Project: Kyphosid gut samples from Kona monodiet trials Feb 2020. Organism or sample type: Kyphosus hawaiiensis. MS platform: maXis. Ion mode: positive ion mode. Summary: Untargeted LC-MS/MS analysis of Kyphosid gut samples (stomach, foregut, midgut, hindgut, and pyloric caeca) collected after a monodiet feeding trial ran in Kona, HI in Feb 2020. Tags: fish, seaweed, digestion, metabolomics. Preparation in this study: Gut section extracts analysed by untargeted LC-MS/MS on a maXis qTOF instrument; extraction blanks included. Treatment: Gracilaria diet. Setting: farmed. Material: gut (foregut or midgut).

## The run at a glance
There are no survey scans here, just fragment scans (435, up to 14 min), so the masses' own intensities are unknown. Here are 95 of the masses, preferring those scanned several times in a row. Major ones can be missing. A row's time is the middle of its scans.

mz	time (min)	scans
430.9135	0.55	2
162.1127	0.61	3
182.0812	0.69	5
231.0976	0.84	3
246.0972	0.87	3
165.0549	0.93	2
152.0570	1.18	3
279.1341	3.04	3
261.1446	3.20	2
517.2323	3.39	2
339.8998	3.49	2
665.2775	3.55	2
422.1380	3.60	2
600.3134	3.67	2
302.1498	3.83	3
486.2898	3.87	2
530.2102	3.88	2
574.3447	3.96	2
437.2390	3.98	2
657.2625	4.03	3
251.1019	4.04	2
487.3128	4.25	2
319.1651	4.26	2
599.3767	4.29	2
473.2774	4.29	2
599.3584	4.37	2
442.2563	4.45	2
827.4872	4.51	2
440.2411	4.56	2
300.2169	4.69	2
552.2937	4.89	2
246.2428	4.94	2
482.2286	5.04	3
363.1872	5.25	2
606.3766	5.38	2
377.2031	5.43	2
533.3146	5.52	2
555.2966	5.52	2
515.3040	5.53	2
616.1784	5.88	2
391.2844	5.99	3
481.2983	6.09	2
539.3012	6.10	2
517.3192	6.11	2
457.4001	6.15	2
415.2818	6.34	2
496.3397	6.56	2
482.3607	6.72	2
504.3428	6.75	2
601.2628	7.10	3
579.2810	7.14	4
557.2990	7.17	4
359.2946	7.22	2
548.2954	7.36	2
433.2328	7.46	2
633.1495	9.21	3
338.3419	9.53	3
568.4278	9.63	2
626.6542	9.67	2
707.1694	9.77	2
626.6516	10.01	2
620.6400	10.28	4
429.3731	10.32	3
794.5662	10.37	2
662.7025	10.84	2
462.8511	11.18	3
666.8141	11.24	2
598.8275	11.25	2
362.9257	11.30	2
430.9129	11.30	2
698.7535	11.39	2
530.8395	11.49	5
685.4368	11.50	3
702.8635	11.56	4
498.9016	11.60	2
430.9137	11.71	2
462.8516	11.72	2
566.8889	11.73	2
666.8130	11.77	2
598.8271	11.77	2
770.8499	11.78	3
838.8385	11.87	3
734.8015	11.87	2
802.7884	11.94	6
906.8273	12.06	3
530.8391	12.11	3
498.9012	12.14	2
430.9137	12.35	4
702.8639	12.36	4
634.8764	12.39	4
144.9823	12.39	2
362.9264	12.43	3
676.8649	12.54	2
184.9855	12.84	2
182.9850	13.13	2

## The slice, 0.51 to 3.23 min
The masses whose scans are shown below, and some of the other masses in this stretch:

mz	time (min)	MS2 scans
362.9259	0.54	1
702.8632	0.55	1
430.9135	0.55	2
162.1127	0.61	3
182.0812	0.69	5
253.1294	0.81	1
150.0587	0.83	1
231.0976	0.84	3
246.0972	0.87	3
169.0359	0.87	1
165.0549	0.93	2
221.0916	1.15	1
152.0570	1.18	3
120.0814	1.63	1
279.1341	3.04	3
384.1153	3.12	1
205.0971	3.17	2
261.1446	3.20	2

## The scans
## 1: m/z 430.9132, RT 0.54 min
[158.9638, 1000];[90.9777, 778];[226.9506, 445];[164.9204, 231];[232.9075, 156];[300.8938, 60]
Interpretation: Reads as salt cluster ion. (p = 0.84)

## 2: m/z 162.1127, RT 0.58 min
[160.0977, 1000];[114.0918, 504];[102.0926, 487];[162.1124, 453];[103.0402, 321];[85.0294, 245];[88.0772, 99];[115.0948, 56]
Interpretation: Ion formula C7H16NO3+; adduct and structure open. (p = 1.00).
Assigned peaks:
- 85.0294 C4H5O2+
- 102.0926 C5H12NO+ loss of C2H4O2
- 103.0402 C4H7O3+ loss of C3H9N
- 114.0918 C6H12NO+ loss of CH4O2
- 162.1124 precursor

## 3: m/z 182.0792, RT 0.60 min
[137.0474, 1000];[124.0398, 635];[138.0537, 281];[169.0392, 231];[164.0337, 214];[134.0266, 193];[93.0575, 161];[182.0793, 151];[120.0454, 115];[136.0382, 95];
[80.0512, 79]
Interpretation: Ion formula C7H13NNaO3+; adduct and structure open. This scan alone may not settle the call.

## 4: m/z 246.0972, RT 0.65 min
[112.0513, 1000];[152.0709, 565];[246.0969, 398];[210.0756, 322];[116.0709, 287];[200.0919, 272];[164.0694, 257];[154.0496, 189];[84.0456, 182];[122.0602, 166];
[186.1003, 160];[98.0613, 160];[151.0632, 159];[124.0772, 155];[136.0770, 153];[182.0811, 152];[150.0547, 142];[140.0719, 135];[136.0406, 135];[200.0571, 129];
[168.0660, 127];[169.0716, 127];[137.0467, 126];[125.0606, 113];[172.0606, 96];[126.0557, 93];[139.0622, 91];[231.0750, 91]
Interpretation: C10H16NO6+; most likely C10H15NO6 as [M+H]+. No structure assigned. (p = 0.90).
Assigned peaks:
- 84.0456 C4H6NO+ loss of C6H10O5
- 98.0613 C5H8NO+ loss of C5H8O5
- 116.0709 C5H10NO2+ loss of C5H6O4
- 122.0602 C7H8NO+ loss of C3H8O5
- 125.0606 C7H9O2+ loss of C3H7NO4
- 126.0557 C6H8NO2+ loss of C4H8O4
- 136.0406 C7H6NO2+
- 136.0770 C8H10NO+ loss of C2H6O5
- 140.0719 C7H10NO2+ loss of C3H6O4
- 150.0547 C8H8NO2+
- 151.0632 C8H9NO2+•
- 152.0709 C8H10NO2+ loss of C2H6O4
- 154.0496 C7H8NO3+ loss of C3H8O3
- 168.0660 C8H10NO3+ loss of C2H6O3
- 169.0716 C5H13O6+ loss of C5H3N
- 172.0606 C7H10NO4+ loss of C3H6O2
- 182.0811 C9H12NO3+ loss of CH2O2 + H2O
- 200.0571 C8H10NO5+ loss of C2H6O
- 200.0919 C9H14NO4+ loss of CH2O2
- 246.0969 precursor
Chance of each structure for C10H15NO6 [M+H]+:
- Mycosporine glycine, COC1=C(NCC(=O)O)CC(O)(CO)CC1=O (50%)
- O=C(O)CCC(C(=O)O)N1CCCC1C(=O)O (3%)
- other (47%)

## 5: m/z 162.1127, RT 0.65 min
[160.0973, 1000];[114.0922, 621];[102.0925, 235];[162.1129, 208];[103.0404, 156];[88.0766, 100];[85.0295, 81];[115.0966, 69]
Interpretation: Ion formula C7H16NO3+; adduct and structure open. (p = 1.00).
Assigned peaks:
- 85.0295 C4H5O2+
- 88.0766 C4H10NO+ loss of C3H6O2
- 102.0925 C5H12NO+ loss of C2H4O2
- 103.0404 C4H7O3+ loss of C3H9N
- 114.0922 C6H12NO+ loss of CH4O2
- 162.1129 precursor

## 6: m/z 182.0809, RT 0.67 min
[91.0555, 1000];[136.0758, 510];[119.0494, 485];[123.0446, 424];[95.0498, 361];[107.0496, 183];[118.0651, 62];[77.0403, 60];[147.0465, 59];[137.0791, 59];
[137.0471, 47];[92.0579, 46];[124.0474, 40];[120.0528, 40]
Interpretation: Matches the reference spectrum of Tyrosine. Formula C9H11NO3, ion [M+H]+, structure NC(Cc1ccc(O)cc1)C(=O)O. Class: Organic acids and derivatives > Carboxylic acids and derivatives.
Assigned peaks:
- 91.0555 C7H7+ benzyl/tropylium
- 95.0498 C6H7O+ loss of C3H5NO2
- 107.0496 C7H7O+ hydroxybenzyl
- 119.0494 C8H7O+ loss of CH5NO2
- 123.0446 C7H7O2+ loss of C2H5NO
- 136.0758 C8H10NO+ tyrosine immonium

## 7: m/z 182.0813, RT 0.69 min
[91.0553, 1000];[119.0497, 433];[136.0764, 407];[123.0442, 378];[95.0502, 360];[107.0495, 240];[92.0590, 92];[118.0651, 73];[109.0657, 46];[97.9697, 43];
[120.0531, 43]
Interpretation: C9H11NO3, seen as [M+H]+. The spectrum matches Tyrosine, Oc1ccc(CC(N)C(=O)O)cc1 (MSI level 2). Belongs to Carboxylic acids and derivatives.
Assigned peaks:
- 91.0553 C7H7+ benzyl/tropylium
- 95.0502 C6H7O+ loss of C3H5NO2
- 107.0495 C7H7O+ hydroxybenzyl
- 109.0657 C7H9O+ loss of C2H3NO2
- 118.0651 C8H8N+ loss of CH2O2 + H2O
- 119.0497 C8H7O+ loss of CH5NO2
- 123.0442 C7H7O2+ loss of C2H5NO
- 136.0764 C8H10NO+ tyrosine immonium

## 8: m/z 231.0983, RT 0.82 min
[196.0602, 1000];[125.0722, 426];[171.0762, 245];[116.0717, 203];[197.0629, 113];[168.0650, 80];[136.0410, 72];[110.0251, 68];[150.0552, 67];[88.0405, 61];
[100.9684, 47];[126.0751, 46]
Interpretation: Ion formula C9H15N2O5+; adduct and structure open. This scan alone may not settle the call.

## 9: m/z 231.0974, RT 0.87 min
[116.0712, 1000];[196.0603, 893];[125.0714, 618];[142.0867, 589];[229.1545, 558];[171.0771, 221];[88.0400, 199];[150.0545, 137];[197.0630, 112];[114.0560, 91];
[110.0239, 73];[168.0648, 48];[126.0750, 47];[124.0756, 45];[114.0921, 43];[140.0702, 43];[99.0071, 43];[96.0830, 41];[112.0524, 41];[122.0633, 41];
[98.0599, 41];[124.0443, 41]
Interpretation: C9H15N2O5+; most likely C9H14N2O5 as [M+H]+. No structure assigned. (p = 0.98). Class: Carboxylic acids and derivatives.
Assigned peaks:
- 88.0400 C3H6NO2+ loss of C6H9NO3
- 98.0599 C5H8NO+ loss of C4H7NO4
- 99.0071 C4H3O3+ loss of C5H12N2O2
- 110.0239 C5H4NO2+ loss of C4H11NO3
- 114.0560 C5H8NO2+ loss of C4H7NO3
- 114.0921 C6H12NO+ loss of C3H3NO4
- 116.0712 C5H10NO2+ loss of C4H5NO3
- 124.0756 C7H10NO+ loss of C2H5NO4
- 125.0714 C6H9N2O+ loss of C3H6O4
- 142.0867 C7H12NO2+ loss of C2H3NO3
- 171.0771 C7H11N2O3+ loss of C2H4O2
- 196.0603 C9H10NO4+ loss of H2O + NH3
Chance of each structure for C9H14N2O5 [M+H]+:
- Aspartyl-proline, NC(CC(=O)O)C(=O)N1CCCC1C(=O)O (27%)
- other (73%)

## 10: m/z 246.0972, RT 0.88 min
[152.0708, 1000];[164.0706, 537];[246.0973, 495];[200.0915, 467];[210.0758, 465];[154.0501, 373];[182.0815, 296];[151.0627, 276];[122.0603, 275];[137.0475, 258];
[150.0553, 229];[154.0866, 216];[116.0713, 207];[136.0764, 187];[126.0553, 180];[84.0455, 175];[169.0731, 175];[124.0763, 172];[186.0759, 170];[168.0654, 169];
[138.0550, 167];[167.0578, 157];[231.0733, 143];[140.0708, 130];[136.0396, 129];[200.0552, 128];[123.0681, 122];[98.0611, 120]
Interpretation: Tentatively Mycosporine glycine, COC1=C(NCC(=O)O)CC(O)(CO)CC1=O (C10H15NO6, [M+H]+). (p = 0.56). Class: Carboxylic acids and derivatives.
Assigned peaks:
- 84.0455 C4H6NO+ loss of C6H10O5
- 98.0611 C5H8NO+ loss of C5H8O5
- 116.0713 C5H10NO2+ loss of C5H6O4
- 122.0603 C7H8NO+ loss of C3H8O5
- 123.0681 C7H9NO+•
- 124.0763 C7H10NO+ loss of C3H6O5
- 126.0553 C6H8NO2+ loss of C4H8O4
- 136.0396 C7H6NO2+
- 136.0764 C8H10NO+ loss of C2H6O5
- 137.0475 C7H7NO2+•
- 138.0550 C7H8NO2+ loss of C3H8O4
- 140.0708 C7H10NO2+ loss of C3H6O4
- 150.0553 C8H8NO2+
- 151.0627 C8H9NO2+•
- 152.0708 C8H10NO2+ loss of C2H6O4
- 154.0501 C7H8NO3+ loss of C3H8O3
- 154.0866 C8H12NO2+ loss of C2H4O4
- 164.0706 C9H10NO2+
- 167.0578 C8H9NO3+•
- 168.0654 C8H10NO3+ loss of C2H6O3
- 169.0731 C8H11NO3+•
- 182.0815 C9H12NO3+ loss of CH2O2 + H2O
- 186.0759 C8H12NO4+ loss of C2H4O2
- 246.0973 precursor
Chance of each structure for C10H15NO6 [M+H]+:
- Mycosporine glycine, COC1=C(NCC(=O)O)CC(O)(CO)CC1=O (56%)
- other (44%)

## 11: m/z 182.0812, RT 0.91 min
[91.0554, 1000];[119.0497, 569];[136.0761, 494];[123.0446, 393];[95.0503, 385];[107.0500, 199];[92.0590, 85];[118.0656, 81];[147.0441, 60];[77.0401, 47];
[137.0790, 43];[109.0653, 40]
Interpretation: C9H11NO3, seen as [M+H]+. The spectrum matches Tyrosine, NC(Cc1ccc(O)cc1)C(=O)O (MSI level 2). Class: Organic acids and derivatives / Carboxylic acids and derivatives.
Assigned peaks:
- 91.0554 C7H7+ benzyl/tropylium
- 95.0503 C6H7O+ loss of C3H5NO2
- 107.0500 C7H7O+ hydroxybenzyl
- 109.0653 C7H9O+ loss of C2H3NO2
- 118.0656 C8H8N+ loss of CH2O2 + H2O
- 119.0497 C8H7O+ loss of CH5NO2
- 123.0446 C7H7O2+ loss of C2H5NO
- 136.0761 C8H10NO+ tyrosine immonium
- 147.0441 C9H7O2+ loss of H2O + NH3

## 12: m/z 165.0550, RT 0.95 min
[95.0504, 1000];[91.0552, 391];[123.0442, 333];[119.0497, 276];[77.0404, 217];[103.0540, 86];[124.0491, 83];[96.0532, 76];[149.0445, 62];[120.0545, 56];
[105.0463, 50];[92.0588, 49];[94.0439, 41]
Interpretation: Ion formula probably C9H9O3+. This scan alone may not settle the call. (p = 0.70).
Assigned peaks:
- 91.0552 C7H7+ loss of C2H2O3
- 95.0504 C6H7O+ loss of C3H2O2
- 103.0540 C8H7+ loss of CH2O3
- 119.0497 C8H7O+ loss of CH2O2
- 123.0442 C7H7O2+ loss of C2H2O

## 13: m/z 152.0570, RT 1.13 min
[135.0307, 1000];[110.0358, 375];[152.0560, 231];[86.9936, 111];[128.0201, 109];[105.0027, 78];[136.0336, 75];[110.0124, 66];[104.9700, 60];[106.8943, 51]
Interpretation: Ion formula probably C5H6N5O+. This scan alone may not settle the call. (p = 0.81).
Assigned peaks:
- 110.0358 C4H4N3O+ loss of CH2N2
- 135.0307 C5H3N4O+ loss of NH3
- 152.0560 precursor

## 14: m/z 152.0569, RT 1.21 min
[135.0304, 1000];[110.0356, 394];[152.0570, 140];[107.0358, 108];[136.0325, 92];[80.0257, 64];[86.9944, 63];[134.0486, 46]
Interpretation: Ion formula C5H6N5O+; adduct and structure open. (p = 1.00). Class: Imidazopyrimidines.
Assigned peaks:
- 107.0358 C4H3N4+ loss of CH3NO
- 110.0356 C4H4N3O+ loss of CH2N2
- 135.0304 C5H3N4O+ loss of NH3
- 152.0570 precursor

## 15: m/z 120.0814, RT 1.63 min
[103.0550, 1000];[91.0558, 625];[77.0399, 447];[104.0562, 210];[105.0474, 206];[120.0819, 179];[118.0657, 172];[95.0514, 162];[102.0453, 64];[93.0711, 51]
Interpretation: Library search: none. No formula scored well. Precursor loses NH3 to 103.0550. Fragments with one fitting formula: 118.0657 C8H8N+, 103.0550 C8H7+.

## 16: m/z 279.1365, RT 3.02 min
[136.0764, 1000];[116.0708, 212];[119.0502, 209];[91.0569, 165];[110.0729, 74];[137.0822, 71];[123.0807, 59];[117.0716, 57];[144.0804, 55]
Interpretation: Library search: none. No formula scored well. Fragments with one fitting formula: 136.0764 C8H10NO+, 123.0807 C8H11O+, 116.0708 C5H10NO2+. Possible markers: 136.0764 (tyrosine immonium).

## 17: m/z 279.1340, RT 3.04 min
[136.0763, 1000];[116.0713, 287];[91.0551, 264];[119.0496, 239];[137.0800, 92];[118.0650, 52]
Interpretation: C14H18N2O4, [M+H]+: tyrosyl-proline or an isomer (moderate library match). NC(Cc1ccc(O)cc1)C(=O)N1CCCC1C(=O)O. Belongs to Organic acids and derivatives / Carboxylic acids and derivatives.
Assigned peaks:
- 91.0551 C7H7+ loss of C7H12N2O4
- 116.0713 C5H10NO2+ loss of C9H9NO2
- 118.0650 C8H8N+ loss of C6H11NO4
- 119.0496 C8H7O+ loss of C6H12N2O3
- 136.0763 C8H10NO+ loss of C6H9NO3

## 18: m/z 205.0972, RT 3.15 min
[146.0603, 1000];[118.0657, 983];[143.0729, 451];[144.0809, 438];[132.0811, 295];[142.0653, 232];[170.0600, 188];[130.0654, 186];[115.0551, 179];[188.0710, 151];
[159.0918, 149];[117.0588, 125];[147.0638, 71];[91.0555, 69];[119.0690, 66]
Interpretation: Neutral formula C11H12N2O2 ([M+H]+); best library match Tryptophan, SMILES NC(Cc1c[nH]c2ccccc12)C(=O)O. No standard was run, so an isomer is possible. Belongs to Indoles and derivatives.
Assigned peaks:
- 91.0555 C7H7+ loss of C4H6N2O2
- 115.0551 C9H7+ loss of C2H6N2O2
- 117.0588 C8H7N+•
- 118.0657 C8H8N+ loss of C3H5NO2
- 130.0654 C9H8N+ indolylmethyl (quinolinium)
- 132.0811 C9H10N+ loss of C2H3NO2
- 142.0653 C10H8N+ loss of CH5NO2
- 143.0729 C10H9N+•
- 144.0809 C10H10N+ loss of CH3NO2
- 146.0603 C9H8NO+ loss of C2H5NO
- 159.0918 C10H11N2+ tryptophan immonium
- 170.0600 C11H8NO+ loss of H2O + NH3
- 188.0710 C11H10NO2+ loss of NH3

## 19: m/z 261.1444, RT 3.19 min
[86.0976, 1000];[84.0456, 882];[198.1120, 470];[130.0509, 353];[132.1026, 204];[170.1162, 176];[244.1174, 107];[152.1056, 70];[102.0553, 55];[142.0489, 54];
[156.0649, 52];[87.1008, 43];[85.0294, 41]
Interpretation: [M+H]+ of C11H20N2O5; a weak lead is gamma-Glutamylleucine, CC(C)CC(NC(=O)CCC(N)C(=O)O)C(=O)O or something close to it. (p = 0.54). Class: Carboxylic acids and derivatives. This scan alone may not settle the call.
Assigned peaks:
- 84.0456 C4H6NO+ loss of C7H15NO4
- 85.0294 C4H5O2+ loss of C7H16N2O3
- 86.0976 C5H12N+ loss of C6H9NO5
- 102.0553 C4H8NO2+ loss of C7H13NO3
- 130.0509 C5H8NO3+ loss of C6H13NO2
- 132.1026 C6H14NO2+ loss of C5H7NO3

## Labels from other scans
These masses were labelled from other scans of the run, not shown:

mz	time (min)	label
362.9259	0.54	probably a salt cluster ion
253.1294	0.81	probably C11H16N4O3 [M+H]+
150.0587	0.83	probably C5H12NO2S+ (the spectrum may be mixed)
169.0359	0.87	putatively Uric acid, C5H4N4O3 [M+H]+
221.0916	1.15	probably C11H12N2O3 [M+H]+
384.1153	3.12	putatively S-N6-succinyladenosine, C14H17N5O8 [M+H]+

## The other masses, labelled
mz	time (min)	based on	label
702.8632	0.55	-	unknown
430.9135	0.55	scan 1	probably a salt cluster ion
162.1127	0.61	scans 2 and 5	C7H16NO3+
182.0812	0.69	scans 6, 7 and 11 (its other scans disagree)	putatively Tyrosine, C9H11NO3 [M+H]+
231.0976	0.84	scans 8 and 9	probably C9H14N2O5 [M+H]+
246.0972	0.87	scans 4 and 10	tentatively Mycosporine glycine, C10H15NO6 [M+H]+
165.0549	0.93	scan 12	tentatively C9H9O3+
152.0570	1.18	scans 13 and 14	tentatively C5H6N5O+
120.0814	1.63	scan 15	unknown
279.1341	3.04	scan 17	tentatively tyrosyl-proline or an isomer, C14H18N2O4 [M+H]+
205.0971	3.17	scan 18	putatively Tryptophan, C11H12N2O2 [M+H]+
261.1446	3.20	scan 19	tentatively gamma-Glutamylleucine or an isomer, C11H20N2O5 [M+H]+